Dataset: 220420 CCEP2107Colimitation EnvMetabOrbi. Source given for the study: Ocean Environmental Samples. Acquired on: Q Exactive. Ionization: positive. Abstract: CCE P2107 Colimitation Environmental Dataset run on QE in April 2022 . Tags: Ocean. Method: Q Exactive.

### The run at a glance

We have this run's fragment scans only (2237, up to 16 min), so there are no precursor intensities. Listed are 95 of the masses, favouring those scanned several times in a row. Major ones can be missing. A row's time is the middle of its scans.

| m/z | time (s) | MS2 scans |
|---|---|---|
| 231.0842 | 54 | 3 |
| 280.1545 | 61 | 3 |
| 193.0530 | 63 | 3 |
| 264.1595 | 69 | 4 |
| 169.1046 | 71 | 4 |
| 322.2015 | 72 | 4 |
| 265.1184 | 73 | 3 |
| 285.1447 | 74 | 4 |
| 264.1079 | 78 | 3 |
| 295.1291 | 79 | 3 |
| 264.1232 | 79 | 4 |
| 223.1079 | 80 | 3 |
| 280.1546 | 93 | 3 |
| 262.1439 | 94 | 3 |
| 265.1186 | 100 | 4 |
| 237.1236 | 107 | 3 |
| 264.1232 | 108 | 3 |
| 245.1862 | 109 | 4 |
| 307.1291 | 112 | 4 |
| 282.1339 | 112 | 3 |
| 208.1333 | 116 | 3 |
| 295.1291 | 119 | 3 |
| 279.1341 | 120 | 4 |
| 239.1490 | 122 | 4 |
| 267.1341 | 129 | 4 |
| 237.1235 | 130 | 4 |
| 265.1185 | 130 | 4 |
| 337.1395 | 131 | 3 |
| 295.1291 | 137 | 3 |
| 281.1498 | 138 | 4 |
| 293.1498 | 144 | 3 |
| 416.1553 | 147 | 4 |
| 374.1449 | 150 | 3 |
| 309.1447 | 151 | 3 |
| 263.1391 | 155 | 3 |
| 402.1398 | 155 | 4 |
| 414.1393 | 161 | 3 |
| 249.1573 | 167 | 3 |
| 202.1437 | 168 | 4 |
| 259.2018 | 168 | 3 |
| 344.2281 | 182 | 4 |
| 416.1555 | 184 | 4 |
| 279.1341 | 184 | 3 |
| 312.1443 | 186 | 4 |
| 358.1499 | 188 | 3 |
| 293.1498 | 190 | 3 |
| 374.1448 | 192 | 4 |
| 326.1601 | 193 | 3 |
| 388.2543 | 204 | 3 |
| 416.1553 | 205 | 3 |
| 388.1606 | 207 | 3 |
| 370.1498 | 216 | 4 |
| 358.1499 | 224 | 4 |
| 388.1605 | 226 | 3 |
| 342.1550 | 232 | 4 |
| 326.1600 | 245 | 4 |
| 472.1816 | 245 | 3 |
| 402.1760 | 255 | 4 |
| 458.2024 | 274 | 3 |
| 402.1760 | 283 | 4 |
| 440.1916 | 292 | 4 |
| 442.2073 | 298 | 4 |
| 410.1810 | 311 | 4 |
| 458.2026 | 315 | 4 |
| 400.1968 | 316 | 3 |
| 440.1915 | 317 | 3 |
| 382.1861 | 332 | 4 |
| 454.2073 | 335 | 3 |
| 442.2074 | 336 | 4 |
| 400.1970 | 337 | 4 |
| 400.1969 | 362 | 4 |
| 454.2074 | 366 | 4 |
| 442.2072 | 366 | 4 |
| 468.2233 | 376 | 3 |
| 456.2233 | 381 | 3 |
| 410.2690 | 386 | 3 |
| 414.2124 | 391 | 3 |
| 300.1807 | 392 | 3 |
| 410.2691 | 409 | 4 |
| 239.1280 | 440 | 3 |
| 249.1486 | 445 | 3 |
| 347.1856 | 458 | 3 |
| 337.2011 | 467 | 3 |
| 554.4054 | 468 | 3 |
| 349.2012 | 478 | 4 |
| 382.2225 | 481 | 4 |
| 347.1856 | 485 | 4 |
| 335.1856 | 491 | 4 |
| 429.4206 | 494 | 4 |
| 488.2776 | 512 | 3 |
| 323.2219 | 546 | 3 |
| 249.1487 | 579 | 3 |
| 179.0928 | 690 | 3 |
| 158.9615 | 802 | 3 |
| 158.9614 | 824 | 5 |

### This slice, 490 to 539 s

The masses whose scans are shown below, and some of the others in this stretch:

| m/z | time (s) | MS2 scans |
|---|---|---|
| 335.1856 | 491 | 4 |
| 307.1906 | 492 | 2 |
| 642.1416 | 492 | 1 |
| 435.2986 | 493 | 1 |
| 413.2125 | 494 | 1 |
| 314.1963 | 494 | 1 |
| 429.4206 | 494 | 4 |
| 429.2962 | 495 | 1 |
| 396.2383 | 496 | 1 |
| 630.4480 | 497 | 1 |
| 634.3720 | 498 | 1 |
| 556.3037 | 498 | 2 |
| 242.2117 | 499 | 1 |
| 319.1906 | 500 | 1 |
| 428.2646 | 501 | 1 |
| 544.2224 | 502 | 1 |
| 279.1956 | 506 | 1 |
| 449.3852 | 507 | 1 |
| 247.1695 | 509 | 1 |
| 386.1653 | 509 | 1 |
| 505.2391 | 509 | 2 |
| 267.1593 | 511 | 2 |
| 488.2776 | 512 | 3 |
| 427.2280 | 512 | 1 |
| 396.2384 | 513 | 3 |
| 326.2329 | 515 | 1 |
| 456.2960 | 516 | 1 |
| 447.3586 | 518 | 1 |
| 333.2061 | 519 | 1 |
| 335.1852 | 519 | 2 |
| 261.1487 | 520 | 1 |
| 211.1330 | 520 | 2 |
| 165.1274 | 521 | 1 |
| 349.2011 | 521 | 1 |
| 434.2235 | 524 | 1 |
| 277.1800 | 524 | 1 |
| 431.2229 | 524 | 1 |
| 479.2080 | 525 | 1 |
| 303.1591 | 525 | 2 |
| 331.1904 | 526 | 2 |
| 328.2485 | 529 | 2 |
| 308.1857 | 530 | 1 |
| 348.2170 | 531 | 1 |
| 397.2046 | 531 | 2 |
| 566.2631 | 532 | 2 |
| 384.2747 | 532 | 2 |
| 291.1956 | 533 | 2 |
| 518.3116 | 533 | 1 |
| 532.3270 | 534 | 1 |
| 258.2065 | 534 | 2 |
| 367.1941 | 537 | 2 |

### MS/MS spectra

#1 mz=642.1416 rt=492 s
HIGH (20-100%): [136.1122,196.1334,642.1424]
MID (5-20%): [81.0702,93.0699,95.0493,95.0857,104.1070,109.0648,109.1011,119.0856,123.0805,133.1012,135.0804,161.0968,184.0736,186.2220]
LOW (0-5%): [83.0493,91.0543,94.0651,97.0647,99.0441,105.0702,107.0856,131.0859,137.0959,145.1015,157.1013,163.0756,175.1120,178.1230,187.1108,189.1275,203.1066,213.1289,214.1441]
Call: Small ions: 136.1122 C9H14N+, 135.0804 C9H11O+, 123.0805 C8H11O+, 119.0856 C9H11+, 109.1011 C8H13+, 109.0648 C7H9O+, 104.1070 C5H14NO+, 95.0857 C7H11+, 95.0493 C6H7O+, 93.0699 C7H9+, 81.0702 C6H9+. Tentative formulas, best first: C25H28N3O17+ 0.15. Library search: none.

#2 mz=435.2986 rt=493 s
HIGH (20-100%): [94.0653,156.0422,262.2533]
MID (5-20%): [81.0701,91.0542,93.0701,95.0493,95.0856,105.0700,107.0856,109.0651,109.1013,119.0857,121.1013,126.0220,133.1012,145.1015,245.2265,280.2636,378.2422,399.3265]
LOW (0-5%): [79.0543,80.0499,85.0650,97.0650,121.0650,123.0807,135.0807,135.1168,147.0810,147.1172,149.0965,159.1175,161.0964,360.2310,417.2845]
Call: Small ions: 121.1013 C9H13+, 119.0857 C9H11+, 109.1013 C8H13+, 109.0651 C7H9O+, 107.0856 C8H11+, 105.0700 C8H9+, 95.0856 C7H11+, 95.0493 C6H7O+, 94.0653 C6H8N+, 93.0701 C7H9+, 91.0542 C7H7+, 81.0701 C6H9+. No confident formula. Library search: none.

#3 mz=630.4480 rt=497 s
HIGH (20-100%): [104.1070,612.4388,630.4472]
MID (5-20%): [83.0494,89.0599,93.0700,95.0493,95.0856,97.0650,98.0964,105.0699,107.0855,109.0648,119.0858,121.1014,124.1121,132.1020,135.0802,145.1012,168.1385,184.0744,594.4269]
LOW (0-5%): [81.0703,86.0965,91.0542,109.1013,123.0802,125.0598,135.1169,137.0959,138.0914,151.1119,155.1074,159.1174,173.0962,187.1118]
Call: C36H60N3O6+; most likely C36H59N3O6 as [M+H]+. No structure assigned.
Peak assignments: m/z 81.0703 C6H9+ | m/z 83.0494 C5H7O+ | m/z 86.0965 C5H12N+ | m/z 91.0542 C7H7+ | m/z 93.0700 C7H9+ | m/z 95.0493 C6H7O+ | m/z 95.0856 C7H11+ | m/z 97.0650 C6H9O+ | m/z 98.0964 C6H12N+ | m/z 104.1070 C5H14NO+ | m/z 105.0699 C8H9+ | m/z 107.0855 C8H11+ | m/z 109.0648 C7H9O+ | m/z 109.1013 C8H13+ | m/z 119.0858 C9H11+ | m/z 121.1014 C9H13+ | m/z 123.0802 C8H11O+ | m/z 124.1121 C8H14N+ | m/z 125.0598 C7H9O2+ | m/z 132.1020 C6H14NO2+ | m/z 135.0802 C9H11O+ | m/z 135.1169 C10H15+ | m/z 137.0959 C9H13O+ | m/z 138.0914 C8H12NO+ | m/z 151.1119 C10H15O+ | m/z 155.1074 C9H15O2+ | m/z 159.1174 C12H15+ | m/z 168.1385 C10H18NO+ | m/z 173.0962 C12H13O+ | m/z 187.1118 C13H15O+ | m/z 594.4269 C36H56N3O4+ (loss of 2 H2O) | m/z 612.4388 C36H58N3O5+ (loss of H2O) | m/z 630.4472 precursor

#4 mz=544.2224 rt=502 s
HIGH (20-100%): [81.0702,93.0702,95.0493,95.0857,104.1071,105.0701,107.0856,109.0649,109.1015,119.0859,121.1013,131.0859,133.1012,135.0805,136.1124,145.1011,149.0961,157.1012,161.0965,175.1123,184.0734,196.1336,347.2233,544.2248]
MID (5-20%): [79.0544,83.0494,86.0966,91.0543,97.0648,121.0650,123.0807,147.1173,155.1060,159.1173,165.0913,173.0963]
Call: Small ions: 165.0913 C10H13O2+, 159.1173 C12H15+, 157.1012 C12H13+, 149.0961 C10H13O+, 147.1173 C11H15+, 136.1124 C9H14N+, 135.0805 C9H11O+, 131.0859 C10H11+, 123.0807 C8H11O+, 121.1013 C9H13+, 121.0650 C8H9O+, 119.0859 C9H11+, 109.1015 C8H13+, 109.0649 C7H9O+, 107.0856 C8H11+, 105.0701 C8H9+, 104.1071 C5H14NO+, 97.0648 C6H9O+, 95.0857 C7H11+, 95.0493 C6H7O+, 93.0702 C7H9+, 91.0543 C7H7+, 86.0966 C5H12N+, 83.0494 C5H7O+, 81.0702 C6H9+, 79.0544 C6H7+. Possible markers: 104.1071 (choline), 91.0543 (benzyl or tropylium). No confident formula. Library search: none.

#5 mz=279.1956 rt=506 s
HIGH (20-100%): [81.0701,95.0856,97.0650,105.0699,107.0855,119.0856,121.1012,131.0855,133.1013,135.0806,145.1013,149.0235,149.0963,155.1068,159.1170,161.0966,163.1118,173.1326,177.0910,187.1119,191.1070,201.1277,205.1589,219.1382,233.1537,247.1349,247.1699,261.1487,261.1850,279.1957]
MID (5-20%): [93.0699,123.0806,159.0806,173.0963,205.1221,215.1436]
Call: The ion is C17H27O3+.
Peak assignments: m/z 81.0701 C6H9+ (loss of C11H18O3) | m/z 93.0699 C7H9+ (loss of C10H18O3) | m/z 95.0856 C7H11+ (loss of C10H16O3) | m/z 97.0650 C6H9O+ (loss of C11H18O2) | m/z 105.0699 C8H9+ (loss of C9H18O3) | m/z 107.0855 C8H11+ (loss of C9H16O3) | m/z 119.0856 C9H11+ (loss of C8H16O3) | m/z 121.1012 C9H13+ (loss of C8H14O3) | m/z 123.0806 C8H11O+ (loss of C9H16O2) | m/z 131.0855 C10H11+ (loss of C7H16O3) | m/z 135.0806 C9H11O+ (loss of C8H16O2) | m/z 149.0963 C10H13O+ (loss of C7H14O2) | m/z 155.1068 C9H15O2+ (loss of C8H12O) | m/z 159.1170 C12H15+ (loss of C5H12O3) | m/z 161.0966 C11H13O+ (loss of C6H14O2) | m/z 163.1118 C11H15O+ (loss of C6H12O2) | m/z 173.1326 C13H17+ (loss of C4H10O3) | m/z 177.0910 C11H13O2+ (loss of C6H14O) | m/z 191.1070 C12H15O2+ (loss of C5H12O) | m/z 201.1277 C14H17O+ | m/z 205.1221 C13H17O2+ (loss of C4H10O) | m/z 205.1589 C14H21O+ (loss of C3H6O2) | m/z 215.1436 C15H19O+ | m/z 219.1382 C14H19O2+ (loss of C3H8O) | m/z 233.1537 C15H21O2+ (loss of C2H6O) | m/z 247.1699 C16H23O2+ (loss of CH4O) | m/z 261.1850 C17H25O2+ (loss of H2O) | m/z 279.1957 precursor

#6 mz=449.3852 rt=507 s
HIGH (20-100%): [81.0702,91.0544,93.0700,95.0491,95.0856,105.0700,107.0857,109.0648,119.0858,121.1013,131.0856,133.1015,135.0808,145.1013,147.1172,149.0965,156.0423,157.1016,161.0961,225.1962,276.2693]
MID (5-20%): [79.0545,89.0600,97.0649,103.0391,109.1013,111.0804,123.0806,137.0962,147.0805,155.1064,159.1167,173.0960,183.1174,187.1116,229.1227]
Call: The ion at 225.1962 would be the monomer if this is a proton-bound dimer. Small ions: 159.1167 C12H15+, 157.1016 C12H13+, 155.1064 C9H15O2+, 149.0965 C10H13O+, 147.1172 C11H15+, 137.0962 C9H13O+, 135.0808 C9H11O+, 131.0856 C10H11+, 123.0806 C8H11O+, 121.1013 C9H13+, 119.0858 C9H11+, 111.0804 C7H11O+, 109.1013 C8H13+, 109.0648 C7H9O+, 107.0857 C8H11+, 105.0700 C8H9+, 103.0391 C4H7O3+, 97.0649 C6H9O+, 95.0856 C7H11+, 95.0491 C6H7O+, 93.0700 C7H9+, 91.0544 C7H7+, 89.0600 C4H9O2+, 81.0702 C6H9+, 79.0545 C6H7+. Possible markers: 91.0544 (benzyl or tropylium), 89.0600 (polyethylene glycol unit). No confident formula. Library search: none.

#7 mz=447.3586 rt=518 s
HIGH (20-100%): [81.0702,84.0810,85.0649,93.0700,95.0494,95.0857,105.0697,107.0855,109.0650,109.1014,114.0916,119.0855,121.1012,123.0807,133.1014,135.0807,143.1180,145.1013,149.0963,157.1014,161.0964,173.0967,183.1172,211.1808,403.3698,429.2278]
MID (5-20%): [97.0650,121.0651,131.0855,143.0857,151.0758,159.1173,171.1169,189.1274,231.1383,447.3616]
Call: C27H47N2O3+; most likely C27H46N2O3 as [M+H]+. No structure assigned.
Peak assignments: m/z 81.0702 C6H9+ | m/z 84.0810 C5H10N+ | m/z 85.0649 C5H9O+ | m/z 93.0700 C7H9+ | m/z 95.0494 C6H7O+ | m/z 95.0857 C7H11+ | m/z 97.0650 C6H9O+ | m/z 105.0697 C8H9+ | m/z 107.0855 C8H11+ | m/z 109.0650 C7H9O+ | m/z 109.1014 C8H13+ | m/z 114.0916 C6H12NO+ | m/z 119.0855 C9H11+ | m/z 121.0651 C8H9O+ | m/z 121.1012 C9H13+ | m/z 123.0807 C8H11O+ | m/z 131.0855 C10H11+ | m/z 135.0807 C9H11O+ | m/z 143.0857 C11H11+ | m/z 143.1180 C7H15N2O+ | m/z 149.0963 C10H13O+ | m/z 151.0758 C9H11O2+ | m/z 157.1014 C12H13+ | m/z 159.1173 C12H15+ | m/z 161.0964 C11H13O+ | m/z 171.1169 C13H15+ | m/z 173.0967 C12H13O+ | m/z 183.1172 C14H15+ | m/z 189.1274 C13H17O+ | m/z 211.1808 C12H23N2O+ | m/z 231.1383 C15H19O2+ | m/z 403.3698 C26H47N2O+ (loss of CO2) | m/z 447.3616 precursor

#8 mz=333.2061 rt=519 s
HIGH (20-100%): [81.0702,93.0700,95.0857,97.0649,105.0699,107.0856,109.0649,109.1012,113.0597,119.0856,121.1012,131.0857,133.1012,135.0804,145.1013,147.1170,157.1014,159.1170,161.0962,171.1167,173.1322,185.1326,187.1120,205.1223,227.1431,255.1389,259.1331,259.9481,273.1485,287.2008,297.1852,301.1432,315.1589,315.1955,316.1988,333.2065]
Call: The ion is C20H29O4+.
Peak assignments: m/z 81.0702 C6H9+ | m/z 93.0700 C7H9+ | m/z 95.0857 C7H11+ | m/z 97.0649 C6H9O+ | m/z 105.0699 C8H9+ | m/z 107.0856 C8H11+ | m/z 109.0649 C7H9O+ | m/z 109.1012 C8H13+ | m/z 113.0597 C6H9O2+ | m/z 119.0856 C9H11+ | m/z 121.1012 C9H13+ | m/z 131.0857 C10H11+ | m/z 135.0804 C9H11O+ (loss of C11H18O3) | m/z 147.1170 C11H15+ (loss of C9H14O4) | m/z 157.1014 C12H13+ (loss of C8H16O4) | m/z 159.1170 C12H15+ (loss of C8H14O4) | m/z 161.0962 C11H13O+ (loss of C9H16O3) | m/z 171.1167 C13H15+ (loss of C7H14O4) | m/z 173.1322 C13H17+ (loss of C7H12O4) | m/z 185.1326 C14H17+ (loss of C6H12O4) | m/z 187.1120 C13H15O+ (loss of C7H14O3) | m/z 205.1223 C13H17O2+ (loss of C7H12O2) | m/z 227.1431 C16H19O+ (loss of C4H10O3) | m/z 255.1389 C17H19O2+ | m/z 259.1331 C16H19O3+ (loss of C4H10O) | m/z 273.1485 C17H21O3+ (loss of C3H8O) | m/z 287.2008 C19H27O2+ (loss of CH2O2) | m/z 297.1852 C20H25O2+ (loss of 2 H2O) | m/z 315.1955 C20H27O3+ (loss of H2O) | m/z 333.2065 precursor

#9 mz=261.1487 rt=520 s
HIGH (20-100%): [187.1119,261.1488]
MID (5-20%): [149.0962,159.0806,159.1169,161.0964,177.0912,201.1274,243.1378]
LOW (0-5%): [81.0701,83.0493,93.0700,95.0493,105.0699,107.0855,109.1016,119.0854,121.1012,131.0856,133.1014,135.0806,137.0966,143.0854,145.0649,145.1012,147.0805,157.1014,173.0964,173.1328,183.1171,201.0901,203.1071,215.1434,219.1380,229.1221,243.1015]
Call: The ion is C16H21O3+.
Peak assignments: m/z 81.0701 C6H9+ (loss of C10H12O3) | m/z 83.0493 C5H7O+ (loss of C11H14O2) | m/z 93.0700 C7H9+ (loss of C9H12O3) | m/z 95.0493 C6H7O+ (loss of C10H14O2) | m/z 105.0699 C8H9+ (loss of C8H12O3) | m/z 107.0855 C8H11+ (loss of C8H10O3) | m/z 109.1016 C8H13+ (loss of C8H8O3) | m/z 119.0854 C9H11+ (loss of C7H10O3) | m/z 131.0856 C10H11+ (loss of C6H10O3) | m/z 135.0806 C9H11O+ (loss of C7H10O2) | m/z 143.0854 C11H11+ (loss of C5H10O3) | m/z 145.0649 C10H9O+ (loss of C6H12O2) | m/z 147.0805 C10H11O+ (loss of C6H10O2) | m/z 149.0962 C10H13O+ (loss of C6H8O2) | m/z 157.1014 C12H13+ (loss of C4H8O3) | m/z 159.0806 C11H11O+ (loss of C5H10O2) | m/z 159.1169 C12H15+ (loss of C4H6O3) | m/z 161.0964 C11H13O+ (loss of C5H8O2) | m/z 173.0964 C12H13O+ (loss of C4H8O2) | m/z 173.1328 C13H17+ (loss of C3H4O3) | m/z 177.0912 C11H13O2+ (loss of C5H8O) | m/z 183.1171 C14H15+ (loss of C2H6O3) | m/z 187.1119 C13H15O+ (loss of C3H6O2) | m/z 201.1274 C14H17O+ (loss of C2H4O2) | m/z 203.1071 C13H15O2+ (loss of C3H6O) | m/z 215.1434 C15H19O+ (loss of CH2O2) | m/z 219.1380 C14H19O2+ (loss of C2H2O) | m/z 229.1221 C15H17O2+ (loss of CH4O) | m/z 243.1378 C16H19O2+ (loss of H2O) | m/z 261.1488 precursor

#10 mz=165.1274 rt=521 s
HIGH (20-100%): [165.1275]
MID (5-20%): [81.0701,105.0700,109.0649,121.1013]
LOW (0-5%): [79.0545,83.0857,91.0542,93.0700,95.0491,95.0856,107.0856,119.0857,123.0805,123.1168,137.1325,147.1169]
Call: The ion is C11H17O+.
Peak assignments: m/z 79.0545 C6H7+ (loss of C5H10O) | m/z 81.0701 C6H9+ (loss of C5H8O) | m/z 83.0857 C6H11+ (loss of C5H6O) | m/z 91.0542 C7H7+ (loss of C4H10O) | m/z 93.0700 C7H9+ (loss of C4H8O) | m/z 95.0491 C6H7O+ (loss of C5H10) | m/z 95.0856 C7H11+ (loss of C4H6O) | m/z 105.0700 C8H9+ (loss of C3H8O) | m/z 107.0856 C8H11+ (loss of C3H6O) | m/z 109.0649 C7H9O+ (loss of C4H8) | m/z 119.0857 C9H11+ (loss of C2H6O) | m/z 121.1013 C9H13+ (loss of C2H4O) | m/z 123.0805 C8H11O+ (loss of C3H6) | m/z 123.1168 C9H15+ (loss of C2H2O) | m/z 137.1325 C10H17+ (loss of CO) | m/z 147.1169 C11H15+ (loss of H2O) | m/z 165.1275 precursor

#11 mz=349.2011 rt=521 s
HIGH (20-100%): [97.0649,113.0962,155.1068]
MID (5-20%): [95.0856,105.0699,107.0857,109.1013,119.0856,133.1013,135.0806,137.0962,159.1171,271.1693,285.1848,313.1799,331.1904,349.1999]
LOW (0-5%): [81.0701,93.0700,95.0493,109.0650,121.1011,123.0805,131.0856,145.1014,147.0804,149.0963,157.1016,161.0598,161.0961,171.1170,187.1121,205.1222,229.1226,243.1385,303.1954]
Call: C20H29O5+; most likely C20H28O5 as [M+H]+. No structure assigned.
Peak assignments: m/z 81.0701 C6H9+ | m/z 93.0700 C7H9+ | m/z 95.0856 C7H11+ | m/z 97.0649 C6H9O+ | m/z 105.0699 C8H9+ | m/z 107.0857 C8H11+ | m/z 109.0650 C7H9O+ | m/z 109.1013 C8H13+ | m/z 113.0962 C7H13O+ | m/z 119.0856 C9H11+ | m/z 121.1011 C9H13+ | m/z 135.0806 C9H11O+ | m/z 137.0962 C9H13O+ | m/z 147.0804 C10H11O+ | m/z 149.0963 C10H13O+ | m/z 155.1068 C9H15O2+ (loss of C11H14O3) | m/z 159.1171 C12H15+ (loss of C8H14O5) | m/z 229.1226 C15H17O2+ (loss of C5H12O3) | m/z 271.1693 C18H23O2+ (loss of C2H6O3) | m/z 285.1848 C19H25O2+ (loss of CH2O2 + H2O) | m/z 303.1954 C19H27O3+ (loss of CH2O2) | m/z 313.1799 C20H25O3+ (loss of 2 H2O) | m/z 331.1904 C20H27O4+ (loss of H2O) | m/z 349.1999 precursor

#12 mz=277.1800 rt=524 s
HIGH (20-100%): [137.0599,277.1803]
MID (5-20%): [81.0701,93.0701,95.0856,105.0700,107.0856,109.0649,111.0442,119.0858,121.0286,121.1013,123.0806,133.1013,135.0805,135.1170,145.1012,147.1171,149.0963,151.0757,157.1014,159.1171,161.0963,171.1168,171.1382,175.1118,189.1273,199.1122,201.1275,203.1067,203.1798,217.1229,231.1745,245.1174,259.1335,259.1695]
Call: The ion is C17H25O3+.
Peak assignments: m/z 81.0701 C6H9+ (loss of C11H16O3) | m/z 93.0701 C7H9+ (loss of C10H16O3) | m/z 95.0856 C7H11+ (loss of C10H14O3) | m/z 105.0700 C8H9+ (loss of C9H16O3) | m/z 107.0856 C8H11+ (loss of C9H14O3) | m/z 109.0649 C7H9O+ (loss of C10H16O2) | m/z 111.0442 C6H7O2+ (loss of C11H18O) | m/z 119.0858 C9H11+ (loss of C8H14O3) | m/z 121.0286 C7H5O2+ (loss of C10H20O) | m/z 121.1013 C9H13+ (loss of C8H12O3) | m/z 123.0806 C8H11O+ (loss of C9H14O2) | m/z 135.0805 C9H11O+ (loss of C8H14O2) | m/z 135.1170 C10H15+ (loss of C7H10O3) | m/z 137.0599 C8H9O2+ (loss of C9H16O) | m/z 147.1171 C11H15+ (loss of C6H10O3) | m/z 149.0963 C10H13O+ (loss of C7H12O2) | m/z 151.0757 C9H11O2+ (loss of C8H14O) | m/z 157.1014 C12H13+ (loss of C5H12O3) | m/z 159.1171 C12H15+ (loss of C5H10O3) | m/z 161.0963 C11H13O+ (loss of C6H12O2) | m/z 171.1168 C13H15+ (loss of C4H10O3) | m/z 171.1382 C10H19O2+ (loss of C7H6O) | m/z 175.1118 C12H15O+ (loss of C5H10O2) | m/z 189.1273 C13H17O+ (loss of C4H8O2) | m/z 199.1122 C14H15O+ | m/z 201.1275 C14H17O+ (loss of C3H8O2) | m/z 203.1067 C13H15O2+ (loss of C4H10O) | m/z 203.1798 C15H23+ (loss of C2H2O3) | m/z 217.1229 C14H17O2+ (loss of C3H8O) | m/z 231.1745 C16H23O+ (loss of CH2O2) | m/z 259.1695 C17H23O2+ (loss of H2O) | m/z 277.1803 precursor

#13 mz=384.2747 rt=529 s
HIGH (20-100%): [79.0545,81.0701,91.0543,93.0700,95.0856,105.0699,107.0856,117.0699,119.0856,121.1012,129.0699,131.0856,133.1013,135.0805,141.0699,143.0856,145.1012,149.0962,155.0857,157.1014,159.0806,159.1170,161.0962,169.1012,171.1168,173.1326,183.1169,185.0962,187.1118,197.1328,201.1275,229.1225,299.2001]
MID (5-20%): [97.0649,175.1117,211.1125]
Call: The ion is C21H38NO5+.
Peak assignments: m/z 79.0545 C6H7+ | m/z 81.0701 C6H9+ | m/z 91.0543 C7H7+ | m/z 93.0700 C7H9+ | m/z 95.0856 C7H11+ | m/z 97.0649 C6H9O+ | m/z 105.0699 C8H9+ | m/z 107.0856 C8H11+ | m/z 117.0699 C9H9+ | m/z 119.0856 C9H11+ | m/z 121.1012 C9H13+ | m/z 129.0699 C10H9+ | m/z 131.0856 C10H11+ | m/z 135.0805 C9H11O+ | m/z 141.0699 C11H9+ | m/z 143.0856 C11H11+ | m/z 149.0962 C10H13O+ | m/z 155.0857 C12H11+ | m/z 157.1014 C12H13+ | m/z 159.0806 C11H11O+ | m/z 159.1170 C12H15+ | m/z 161.0962 C11H13O+ | m/z 169.1012 C13H13+ | m/z 171.1168 C13H15+ | m/z 173.1326 C13H17+ | m/z 175.1117 C12H15O+ | m/z 183.1169 C14H15+ | m/z 185.0962 C13H13O+ | m/z 187.1118 C13H15O+ | m/z 197.1328 C15H17+ | m/z 201.1275 C14H17O+ | m/z 211.1125 C15H15O+ | m/z 299.2001 C20H27O2+

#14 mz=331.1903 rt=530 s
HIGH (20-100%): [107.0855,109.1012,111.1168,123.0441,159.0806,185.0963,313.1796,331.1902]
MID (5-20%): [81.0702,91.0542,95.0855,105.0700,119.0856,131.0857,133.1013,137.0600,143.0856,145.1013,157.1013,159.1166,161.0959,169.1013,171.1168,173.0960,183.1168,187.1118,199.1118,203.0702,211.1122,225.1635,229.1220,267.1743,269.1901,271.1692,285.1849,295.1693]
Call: The ion is C20H27O4+.
Peak assignments: m/z 81.0702 C6H9+ | m/z 91.0542 C7H7+ | m/z 95.0855 C7H11+ | m/z 105.0700 C8H9+ | m/z 107.0855 C8H11+ | m/z 109.1012 C8H13+ | m/z 111.1168 C8H15+ | m/z 119.0856 C9H11+ | m/z 123.0441 C7H7O2+ | m/z 131.0857 C10H11+ | m/z 137.0600 C8H9O2+ (loss of C12H18O2) | m/z 143.0856 C11H11+ (loss of C9H16O4) | m/z 157.1013 C12H13+ (loss of C8H14O4) | m/z 159.0806 C11H11O+ (loss of C9H16O3) | m/z 159.1166 C12H15+ (loss of C8H12O4) | m/z 161.0959 C11H13O+ (loss of C9H14O3) | m/z 169.1013 C13H13+ (loss of C7H14O4) | m/z 171.1168 C13H15+ (loss of C7H12O4) | m/z 173.0960 C12H13O+ (loss of C8H14O3) | m/z 183.1168 C14H15+ (loss of C6H12O4) | m/z 185.0963 C13H13O+ (loss of C7H14O3) | m/z 187.1118 C13H15O+ (loss of C7H12O3) | m/z 199.1118 C14H15O+ (loss of C6H12O3) | m/z 203.0702 C12H11O3+ (loss of C8H16O) | m/z 211.1122 C15H15O+ (loss of C5H12O3) | m/z 225.1635 C17H21+ (loss of C3H6O4) | m/z 229.1220 C15H17O2+ (loss of C5H10O2) | m/z 267.1743 C19H23O+ (loss of CH2O2 + H2O) | m/z 269.1901 C19H25O+ (loss of CH2O3) | m/z 271.1692 C18H23O2+ (loss of C2H4O2) | m/z 285.1849 C19H25O2+ (loss of CH2O2) | m/z 295.1693 C20H23O2+ (loss of 2 H2O) | m/z 313.1796 C20H25O3+ (loss of H2O) | m/z 331.1902 precursor

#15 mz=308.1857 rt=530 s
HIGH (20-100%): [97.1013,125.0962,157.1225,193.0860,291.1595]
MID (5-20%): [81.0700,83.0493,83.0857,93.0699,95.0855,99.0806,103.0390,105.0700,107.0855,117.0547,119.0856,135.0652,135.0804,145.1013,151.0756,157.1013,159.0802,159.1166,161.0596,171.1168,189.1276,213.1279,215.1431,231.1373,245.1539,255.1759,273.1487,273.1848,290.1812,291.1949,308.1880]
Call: C17H26NO4+; most likely C17H22O4 as [M+NH4]+. No structure assigned.
Peak assignments: m/z 81.0700 C6H9+ | m/z 83.0493 C5H7O+ | m/z 83.0857 C6H11+ | m/z 93.0699 C7H9+ | m/z 95.0855 C7H11+ | m/z 97.1013 C7H13+ | m/z 99.0806 C6H11O+ | m/z 103.0390 C4H7O3+ | m/z 105.0700 C8H9+ | m/z 107.0855 C8H11+ | m/z 117.0547 C5H9O3+ (loss of C12H17NO) | m/z 119.0856 C9H11+ (loss of C8H15NO4) | m/z 125.0962 C8H13O+ (loss of C9H13NO3) | m/z 135.0652 C5H11O4+ (loss of C12H15N) | m/z 135.0804 C9H11O+ (loss of C8H15NO3) | m/z 151.0756 C9H11O2+ (loss of C8H15NO2) | m/z 157.1013 C12H13+ (loss of C5H13NO4) | m/z 157.1225 C9H17O2+ (loss of C8H9NO2) | m/z 159.0802 C11H11O+ (loss of C6H15NO3) | m/z 159.1166 C12H15+ (loss of C5H11NO4) | m/z 161.0596 C10H9O2+ (loss of C7H17NO2) | m/z 171.1168 C13H15+ (loss of C4H11NO4) | m/z 189.1276 C13H17O+ (loss of C4H9NO3) | m/z 193.0860 C11H13O3+ (loss of C6H13NO) | m/z 213.1279 C15H17O+ | m/z 215.1431 C15H19O+ (loss of C2H7NO3) | m/z 231.1373 C15H19O2+ (loss of C2H7NO2) | m/z 245.1539 C16H21O2+ (loss of CH5NO2) | m/z 273.1487 C17H21O3+ (loss of H2O + NH3) | m/z 291.1595 C17H23O4+ (loss of NH3) | m/z 308.1880 precursor

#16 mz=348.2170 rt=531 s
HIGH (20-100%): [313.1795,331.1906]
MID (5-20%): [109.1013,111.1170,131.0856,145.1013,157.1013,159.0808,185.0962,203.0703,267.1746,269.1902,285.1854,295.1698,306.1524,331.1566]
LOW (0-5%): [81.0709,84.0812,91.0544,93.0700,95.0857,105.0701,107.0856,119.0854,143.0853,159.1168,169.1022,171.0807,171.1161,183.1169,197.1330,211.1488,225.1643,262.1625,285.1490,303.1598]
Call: C20H30NO4+; most likely C20H26O4 as [M+NH4]+. No structure assigned.
Peak assignments: m/z 81.0709 C6H9+ | m/z 93.0700 C7H9+ | m/z 105.0701 C8H9+ | m/z 107.0856 C8H11+ | m/z 109.1013 C8H13+ | m/z 111.1170 C8H15+ | m/z 131.0856 C10H11+ | m/z 143.0853 C11H11+ | m/z 157.1013 C12H13+ (loss of C8H17NO4) | m/z 159.0808 C11H11O+ (loss of C9H19NO3) | m/z 159.1168 C12H15+ (loss of C8H15NO4) | m/z 169.1022 C13H13+ (loss of C7H17NO4) | m/z 185.0962 C13H13O+ (loss of C7H17NO3) | m/z 203.0703 C12H11O3+ (loss of C8H19NO) | m/z 211.1488 C16H19+ (loss of C4H11NO4) | m/z 225.1643 C17H21+ (loss of C3H9NO4) | m/z 267.1746 C19H23O+ | m/z 269.1902 C19H25O+ (loss of CH5NO3) | m/z 285.1854 C19H25O2+ (loss of CH5NO2) | m/z 295.1698 C20H23O2+ (loss of 2 H2O + NH3) | m/z 303.1598 C18H23O4+ (loss of C2H7N) | m/z 313.1795 C20H25O3+ (loss of H2O + NH3) | m/z 331.1906 C20H27O4+ (loss of NH3)

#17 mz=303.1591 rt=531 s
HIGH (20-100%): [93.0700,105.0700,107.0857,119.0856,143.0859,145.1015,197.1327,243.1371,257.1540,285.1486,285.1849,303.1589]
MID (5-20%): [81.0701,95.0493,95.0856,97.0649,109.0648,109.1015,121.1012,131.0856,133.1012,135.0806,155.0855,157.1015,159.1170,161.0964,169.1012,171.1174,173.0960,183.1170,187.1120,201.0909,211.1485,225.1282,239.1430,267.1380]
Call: The ion is C18H23O4+.
Peak assignments: m/z 81.0701 C6H9+ | m/z 93.0700 C7H9+ | m/z 95.0493 C6H7O+ | m/z 95.0856 C7H11+ | m/z 97.0649 C6H9O+ | m/z 105.0700 C8H9+ (loss of C10H14O4) | m/z 107.0857 C8H11+ (loss of C10H12O4) | m/z 109.0648 C7H9O+ (loss of C11H14O3) | m/z 109.1015 C8H13+ (loss of C10H10O4) | m/z 119.0856 C9H11+ (loss of C9H12O4) | m/z 121.1012 C9H13+ (loss of C9H10O4) | m/z 131.0856 C10H11+ (loss of C8H12O4) | m/z 135.0806 C9H11O+ (loss of C9H12O3) | m/z 143.0859 C11H11+ (loss of C7H12O4) | m/z 155.0855 C12H11+ (loss of C6H12O4) | m/z 157.1015 C12H13+ (loss of C6H10O4) | m/z 159.1170 C12H15+ (loss of C6H8O4) | m/z 161.0964 C11H13O+ (loss of C7H10O3) | m/z 169.1012 C13H13+ (loss of C5H10O4) | m/z 171.1174 C13H15+ (loss of C5H8O4) | m/z 173.0960 C12H13O+ (loss of C6H10O3) | m/z 183.1170 C14H15+ (loss of C4H8O4) | m/z 187.1120 C13H15O+ (loss of C5H8O3) | m/z 197.1327 C15H17+ (loss of C3H6O4) | m/z 201.0909 C13H13O2+ (loss of C5H10O2) | m/z 211.1485 C16H19+ (loss of C2H4O4) | m/z 225.1282 C16H17O+ (loss of C2H6O3) | m/z 239.1430 C17H19O+ (loss of CH2O2 + H2O) | m/z 257.1540 C17H21O2+ (loss of CH2O2) | m/z 267.1380 C18H19O2+ (loss of 2 H2O) | m/z 285.1486 C18H21O3+ (loss of H2O) | m/z 303.1589 precursor

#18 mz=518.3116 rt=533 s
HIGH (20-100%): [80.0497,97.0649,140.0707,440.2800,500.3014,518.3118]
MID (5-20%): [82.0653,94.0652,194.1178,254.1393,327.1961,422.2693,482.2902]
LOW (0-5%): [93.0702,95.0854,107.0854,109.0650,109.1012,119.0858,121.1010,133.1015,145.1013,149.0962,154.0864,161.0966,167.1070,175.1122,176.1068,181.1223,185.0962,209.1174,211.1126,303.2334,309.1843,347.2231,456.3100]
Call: The ion is C29H44NO7+.
Peak assignments: m/z 80.0497 C5H6N+ | m/z 82.0653 C5H8N+ | m/z 94.0652 C6H8N+ | m/z 95.0854 C7H11+ | m/z 97.0649 C6H9O+ | m/z 107.0854 C8H11+ | m/z 119.0858 C9H11+ | m/z 140.0707 C7H10NO2+ | m/z 149.0962 C10H13O+ | m/z 154.0864 C8H12NO2+ | m/z 167.1070 C10H15O2+ | m/z 176.1068 C11H14NO+ | m/z 194.1178 C11H16NO2+ | m/z 209.1174 C12H17O3+ | m/z 254.1393 C13H20NO4+ | m/z 327.1961 C21H27O3+ (loss of C8H17NO4) | m/z 422.2693 C27H36NO3+ | m/z 440.2800 C27H38NO4+ (loss of C2H6O3) | m/z 456.3100 C28H42NO4+ (loss of CH2O3) | m/z 482.2902 C29H40NO5+ (loss of 2 H2O) | m/z 500.3014 C29H42NO6+ (loss of H2O) | m/z 518.3118 precursor

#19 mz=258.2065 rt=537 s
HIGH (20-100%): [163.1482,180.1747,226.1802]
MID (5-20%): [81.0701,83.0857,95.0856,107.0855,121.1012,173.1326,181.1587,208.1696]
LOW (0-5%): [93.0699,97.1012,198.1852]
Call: The ion is C14H28NO3+. Likely class: Fatty Acyls.
Peak assignments: m/z 81.0701 C6H9+ (loss of C8H19NO3) | m/z 83.0857 C6H11+ (loss of C8H17NO3) | m/z 95.0856 C7H11+ (loss of C7H17NO3) | m/z 97.1012 C7H13+ (loss of C7H15NO3) | m/z 107.0855 C8H11+ | m/z 121.1012 C9H13+ | m/z 163.1482 C12H19+ | m/z 173.1326 C13H17+ | m/z 180.1747 C12H22N+ (loss of C2H6O3) | m/z 181.1587 C12H21O+ (loss of C2H7NO2) | m/z 208.1696 C13H22NO+ | m/z 226.1802 C13H24NO2+ (loss of CH4O)

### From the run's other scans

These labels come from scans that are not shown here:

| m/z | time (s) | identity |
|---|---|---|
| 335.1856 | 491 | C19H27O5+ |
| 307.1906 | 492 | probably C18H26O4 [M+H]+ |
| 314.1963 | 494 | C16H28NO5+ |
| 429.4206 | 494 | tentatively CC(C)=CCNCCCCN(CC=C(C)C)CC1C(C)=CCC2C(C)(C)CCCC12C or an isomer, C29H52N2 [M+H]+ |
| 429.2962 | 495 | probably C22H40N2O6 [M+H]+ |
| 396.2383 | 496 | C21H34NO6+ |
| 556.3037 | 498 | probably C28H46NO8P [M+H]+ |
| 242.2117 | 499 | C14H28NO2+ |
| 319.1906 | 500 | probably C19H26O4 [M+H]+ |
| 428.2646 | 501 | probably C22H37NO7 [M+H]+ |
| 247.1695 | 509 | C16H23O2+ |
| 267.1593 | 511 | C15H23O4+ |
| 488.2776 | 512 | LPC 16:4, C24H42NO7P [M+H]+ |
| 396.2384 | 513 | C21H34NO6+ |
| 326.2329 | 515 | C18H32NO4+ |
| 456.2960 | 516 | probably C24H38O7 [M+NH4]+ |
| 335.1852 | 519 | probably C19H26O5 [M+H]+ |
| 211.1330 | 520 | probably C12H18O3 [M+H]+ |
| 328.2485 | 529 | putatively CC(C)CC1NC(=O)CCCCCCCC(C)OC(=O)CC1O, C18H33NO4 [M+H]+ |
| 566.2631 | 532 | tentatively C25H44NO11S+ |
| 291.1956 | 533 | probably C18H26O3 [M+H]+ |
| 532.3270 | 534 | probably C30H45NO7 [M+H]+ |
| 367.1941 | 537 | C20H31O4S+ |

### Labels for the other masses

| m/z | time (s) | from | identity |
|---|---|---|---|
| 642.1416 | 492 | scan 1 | no label |
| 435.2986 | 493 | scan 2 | no label |
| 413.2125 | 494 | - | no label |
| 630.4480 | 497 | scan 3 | probably C36H59N3O6 [M+H]+ |
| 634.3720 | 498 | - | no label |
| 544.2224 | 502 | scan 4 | no label |
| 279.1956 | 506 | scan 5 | C17H27O3+ |
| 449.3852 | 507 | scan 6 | no label |
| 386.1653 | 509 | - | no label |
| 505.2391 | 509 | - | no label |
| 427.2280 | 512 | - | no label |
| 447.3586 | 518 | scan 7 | probably C27H46N2O3 [M+H]+ |
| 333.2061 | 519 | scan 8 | C20H29O4+ |
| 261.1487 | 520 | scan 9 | C16H21O3+ |
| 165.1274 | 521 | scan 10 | C11H17O+ |
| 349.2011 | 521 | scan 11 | probably C20H28O5 [M+H]+ |
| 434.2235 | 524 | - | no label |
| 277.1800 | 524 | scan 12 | C17H25O3+ |
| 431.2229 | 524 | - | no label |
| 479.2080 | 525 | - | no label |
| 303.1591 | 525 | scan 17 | C18H23O4+ |
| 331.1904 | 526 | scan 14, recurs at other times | C20H27O4+ (perhaps background, or a peak's tail) |
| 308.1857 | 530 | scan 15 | probably C17H22O4 [M+NH4]+ |
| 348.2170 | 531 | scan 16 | probably C20H26O4 [M+NH4]+ |
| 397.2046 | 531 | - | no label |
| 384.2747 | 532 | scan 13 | C21H38NO5+ |
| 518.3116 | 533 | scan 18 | C29H44NO7+ |
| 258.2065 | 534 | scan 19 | C14H28NO3+ |